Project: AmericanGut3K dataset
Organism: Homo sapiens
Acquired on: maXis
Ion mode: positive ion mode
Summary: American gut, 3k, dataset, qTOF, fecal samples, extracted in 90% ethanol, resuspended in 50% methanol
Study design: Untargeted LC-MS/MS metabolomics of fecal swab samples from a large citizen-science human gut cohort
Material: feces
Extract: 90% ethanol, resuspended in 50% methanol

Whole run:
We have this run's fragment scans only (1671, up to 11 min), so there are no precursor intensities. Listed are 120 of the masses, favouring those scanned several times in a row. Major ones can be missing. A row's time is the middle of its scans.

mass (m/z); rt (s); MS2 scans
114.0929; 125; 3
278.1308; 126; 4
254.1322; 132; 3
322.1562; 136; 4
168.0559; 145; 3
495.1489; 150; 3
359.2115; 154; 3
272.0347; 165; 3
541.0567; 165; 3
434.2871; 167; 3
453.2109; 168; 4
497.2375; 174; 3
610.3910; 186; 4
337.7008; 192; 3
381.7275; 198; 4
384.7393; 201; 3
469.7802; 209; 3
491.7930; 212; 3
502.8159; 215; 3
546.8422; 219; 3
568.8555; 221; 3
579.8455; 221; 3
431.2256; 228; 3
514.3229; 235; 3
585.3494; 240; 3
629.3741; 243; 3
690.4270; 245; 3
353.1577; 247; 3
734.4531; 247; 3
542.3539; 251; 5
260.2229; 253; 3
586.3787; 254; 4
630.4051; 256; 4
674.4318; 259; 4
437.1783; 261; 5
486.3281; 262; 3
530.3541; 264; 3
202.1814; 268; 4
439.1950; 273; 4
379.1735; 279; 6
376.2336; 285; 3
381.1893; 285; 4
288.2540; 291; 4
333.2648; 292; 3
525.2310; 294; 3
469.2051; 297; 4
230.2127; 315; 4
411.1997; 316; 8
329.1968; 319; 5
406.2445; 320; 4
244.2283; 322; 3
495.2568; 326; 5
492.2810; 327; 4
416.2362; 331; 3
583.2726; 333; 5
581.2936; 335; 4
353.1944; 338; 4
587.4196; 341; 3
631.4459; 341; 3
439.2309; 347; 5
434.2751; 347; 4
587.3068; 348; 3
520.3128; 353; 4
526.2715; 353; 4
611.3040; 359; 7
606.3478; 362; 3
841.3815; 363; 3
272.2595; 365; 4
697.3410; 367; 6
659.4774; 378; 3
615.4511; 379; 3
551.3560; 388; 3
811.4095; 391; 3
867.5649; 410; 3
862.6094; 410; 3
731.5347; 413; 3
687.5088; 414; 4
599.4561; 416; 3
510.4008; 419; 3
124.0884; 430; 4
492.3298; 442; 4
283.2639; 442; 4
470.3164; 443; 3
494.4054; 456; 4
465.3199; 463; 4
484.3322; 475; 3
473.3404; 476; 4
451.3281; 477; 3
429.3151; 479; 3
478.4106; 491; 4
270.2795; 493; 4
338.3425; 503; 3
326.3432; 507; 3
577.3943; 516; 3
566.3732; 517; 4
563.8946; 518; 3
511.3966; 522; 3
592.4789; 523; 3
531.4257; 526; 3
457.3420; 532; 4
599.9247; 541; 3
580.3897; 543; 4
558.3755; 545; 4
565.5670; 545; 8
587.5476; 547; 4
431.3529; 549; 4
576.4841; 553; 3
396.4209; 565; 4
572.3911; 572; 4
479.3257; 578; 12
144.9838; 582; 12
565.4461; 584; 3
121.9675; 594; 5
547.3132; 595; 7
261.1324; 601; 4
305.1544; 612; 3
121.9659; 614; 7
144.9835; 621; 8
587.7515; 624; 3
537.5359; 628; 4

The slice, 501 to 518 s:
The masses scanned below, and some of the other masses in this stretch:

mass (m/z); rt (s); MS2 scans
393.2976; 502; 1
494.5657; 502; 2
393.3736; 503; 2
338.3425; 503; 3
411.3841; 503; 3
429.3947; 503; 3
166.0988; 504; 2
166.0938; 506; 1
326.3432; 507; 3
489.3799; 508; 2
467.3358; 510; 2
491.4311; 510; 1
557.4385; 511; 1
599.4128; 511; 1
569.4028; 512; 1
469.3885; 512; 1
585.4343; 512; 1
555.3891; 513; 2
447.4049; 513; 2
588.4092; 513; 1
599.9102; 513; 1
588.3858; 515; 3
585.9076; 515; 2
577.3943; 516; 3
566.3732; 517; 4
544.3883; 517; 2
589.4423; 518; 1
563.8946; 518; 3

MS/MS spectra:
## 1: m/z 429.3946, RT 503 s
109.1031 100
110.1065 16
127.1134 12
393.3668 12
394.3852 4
Ion formula C26H53O4+; adduct and structure open. This scan alone may not settle the call. Much of the strong signal is not assigned to this ion.

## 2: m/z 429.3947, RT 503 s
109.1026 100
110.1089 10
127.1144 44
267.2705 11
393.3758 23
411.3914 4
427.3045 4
Ion formula C26H53O4+; adduct and structure open. This scan alone may not settle the call.

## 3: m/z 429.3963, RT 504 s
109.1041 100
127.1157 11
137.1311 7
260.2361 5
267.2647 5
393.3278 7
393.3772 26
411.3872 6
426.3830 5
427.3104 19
Ion formula probably C26H53O4+. This scan alone may not settle the call. Much of the strong signal is not assigned to this ion.

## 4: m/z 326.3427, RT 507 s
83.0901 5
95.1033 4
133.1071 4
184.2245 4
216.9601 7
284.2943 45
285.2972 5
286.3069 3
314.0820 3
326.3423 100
Ion formula C21H44NO+; adduct and structure open. This scan alone may not settle the call. (p = 0.91).
Assigned peaks: 284.2943 C18H38NO+ (C3H6 lost) | 326.3423 precursor
Possible structures for C21H43NO [M+H]+ (probability): N-propan-2-yloctadecanamide, CCCCCCCCCCCCCCCCCC(=O)NC(C)C: 10% | 16-methyl-N-propan-2-ylheptadecanamide, CC(C)CCCCCCCCCCCCCCC(=O)NC(C)C: 5% | none of these: 85%

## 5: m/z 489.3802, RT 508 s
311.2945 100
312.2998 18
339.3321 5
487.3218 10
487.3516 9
Likely formula C27H52O7 ([M+H]+, ion C27H53O7+). (p = 0.82).
Assigned peaks: 311.2945 C20H39O2+
Possible structures for C27H52O7 [M+H]+ (probability): CCCCCCCCCCCCCCCCCC(=O)OCCOCCOCCOCCC(=O)O: 38% | CCCCCCCCCCCCCCCCCC(=O)OCCOCCOCCOCC(=O)OC: 10% | none of these: 52%

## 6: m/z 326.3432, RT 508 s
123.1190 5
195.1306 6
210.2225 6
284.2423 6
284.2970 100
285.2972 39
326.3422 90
Ion formula probably C21H44NO+. This scan alone may not settle the call.

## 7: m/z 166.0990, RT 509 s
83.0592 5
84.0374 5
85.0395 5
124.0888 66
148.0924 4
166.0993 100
Precursor loses C2H2O to 124.0888. By mass alone: 85.0395 C3H5N2O+.

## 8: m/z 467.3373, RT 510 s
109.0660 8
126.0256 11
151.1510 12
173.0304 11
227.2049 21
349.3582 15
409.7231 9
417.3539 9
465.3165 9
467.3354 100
Ion formula probably C27H47O6+. This scan alone may not settle the call.

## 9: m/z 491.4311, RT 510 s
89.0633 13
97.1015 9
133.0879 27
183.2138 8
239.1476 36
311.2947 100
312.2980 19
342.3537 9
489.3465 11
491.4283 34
Ion formula C28H59O6+; adduct and structure open. This scan alone may not settle the call. Much of the strong signal is not assigned to this ion.

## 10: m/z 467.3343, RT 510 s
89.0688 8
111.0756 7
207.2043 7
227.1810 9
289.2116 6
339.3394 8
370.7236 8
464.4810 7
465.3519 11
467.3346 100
Ion formula probably C27H47O6+. This scan alone may not settle the call.

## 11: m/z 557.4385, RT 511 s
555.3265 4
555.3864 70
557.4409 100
Ion formula probably C30H62NaO7+. Another ion of the same compound would help confirm this.

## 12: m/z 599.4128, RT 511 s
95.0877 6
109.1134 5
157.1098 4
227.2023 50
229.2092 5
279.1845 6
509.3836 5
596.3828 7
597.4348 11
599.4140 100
Ion formula probably C33H59O9+. This scan alone may not settle the call.

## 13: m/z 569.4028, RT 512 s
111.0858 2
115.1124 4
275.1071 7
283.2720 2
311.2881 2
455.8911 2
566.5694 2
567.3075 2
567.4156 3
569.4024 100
Ion formula probably C30H58NaO8+. This scan alone may not settle the call.

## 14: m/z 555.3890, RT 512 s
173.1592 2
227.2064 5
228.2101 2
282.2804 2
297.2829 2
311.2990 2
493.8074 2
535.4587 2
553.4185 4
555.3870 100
Ion formula probably C29H56NaO8+. Another ion of the same compound would help confirm this.

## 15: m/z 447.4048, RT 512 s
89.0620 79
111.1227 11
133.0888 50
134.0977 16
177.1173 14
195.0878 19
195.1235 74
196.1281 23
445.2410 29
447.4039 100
Ion formula C26H55O5+; adduct and structure open. This scan alone may not settle the call. Much of the strong signal is not assigned to this ion.

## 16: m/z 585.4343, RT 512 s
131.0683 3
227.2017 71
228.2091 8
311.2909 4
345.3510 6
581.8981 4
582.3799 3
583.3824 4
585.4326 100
Ion formula probably C33H61O8+. This scan alone may not settle the call.

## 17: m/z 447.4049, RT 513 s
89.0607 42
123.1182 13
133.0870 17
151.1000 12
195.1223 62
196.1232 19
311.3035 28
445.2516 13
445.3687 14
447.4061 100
Ion formula C26H55O5+; adduct and structure open. This scan alone may not settle the call.

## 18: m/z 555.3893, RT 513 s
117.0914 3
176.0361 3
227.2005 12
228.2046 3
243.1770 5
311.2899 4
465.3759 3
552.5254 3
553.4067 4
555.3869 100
By mass alone: 117.0914 C6H13O2+.

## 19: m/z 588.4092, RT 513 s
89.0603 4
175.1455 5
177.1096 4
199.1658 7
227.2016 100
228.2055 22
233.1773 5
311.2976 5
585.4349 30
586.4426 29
Ion formula probably C31H58NO9+. This scan alone may not settle the call.

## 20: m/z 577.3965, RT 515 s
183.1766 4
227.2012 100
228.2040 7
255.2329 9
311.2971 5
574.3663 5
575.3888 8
Ion formula probably C30H57O10+. This scan alone may not settle the call. (p = 0.77).
Assigned peaks: 227.2012 C14H27O2+ | 255.2329 C16H31O2+
Possible structures for C30H56O10 [M+H]+ (probability): CCCCCCCCCCCC(O)CC(=O)OC(CCCCCCC)CC(=O)OC1OC(CO)C(O)C(O)C1O: 9% | C=C(C)C(=O)OCCOCCOCCOCCOCCOCCOCCOC(=O)CCCCCCCCCCC: 7% | CCCCCCCCCCCC(CC(=O)OC(=O)CC(O)CCCCCCC)OC1OC(CO)C(O)C(O)C1O: 5% | none of these: 79%

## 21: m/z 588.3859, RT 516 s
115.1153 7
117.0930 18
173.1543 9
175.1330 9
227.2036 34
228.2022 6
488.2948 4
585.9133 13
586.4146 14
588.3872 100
By mass alone: 173.1543 C10H21O2+.

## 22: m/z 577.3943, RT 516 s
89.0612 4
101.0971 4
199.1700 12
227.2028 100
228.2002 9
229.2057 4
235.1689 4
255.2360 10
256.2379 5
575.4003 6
Ion formula probably C30H57O10+. This scan alone may not settle the call.

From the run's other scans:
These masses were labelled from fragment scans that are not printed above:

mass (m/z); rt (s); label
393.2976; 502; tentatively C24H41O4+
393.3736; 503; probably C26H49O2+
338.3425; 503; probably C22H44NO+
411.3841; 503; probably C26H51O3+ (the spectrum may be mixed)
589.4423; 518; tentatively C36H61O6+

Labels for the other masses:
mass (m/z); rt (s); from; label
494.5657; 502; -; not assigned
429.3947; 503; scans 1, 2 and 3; probably C26H53O4+ (the spectrum may be mixed)
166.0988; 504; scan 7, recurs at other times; not assigned (perhaps background, or a peak's tail)
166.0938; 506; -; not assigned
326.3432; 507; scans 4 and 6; probably C21H44NO+
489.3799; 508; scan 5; probably C27H52O7 [M+H]+
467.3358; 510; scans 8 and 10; tentatively C27H47O6+
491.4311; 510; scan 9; probably C28H59O6+ (the spectrum may be mixed)
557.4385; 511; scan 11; tentatively C30H62NaO7+
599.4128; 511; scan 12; tentatively C33H59O9+
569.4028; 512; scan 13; tentatively C30H58NaO8+
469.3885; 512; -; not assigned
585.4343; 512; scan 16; tentatively C33H61O8+
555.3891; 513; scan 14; tentatively C29H56NaO8+
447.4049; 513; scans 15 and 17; probably C26H55O5+ (the spectrum may be mixed)
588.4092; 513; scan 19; tentatively C31H58NO9+
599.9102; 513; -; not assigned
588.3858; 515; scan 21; not assigned
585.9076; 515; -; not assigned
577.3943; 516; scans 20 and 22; tentatively C30H57O10+
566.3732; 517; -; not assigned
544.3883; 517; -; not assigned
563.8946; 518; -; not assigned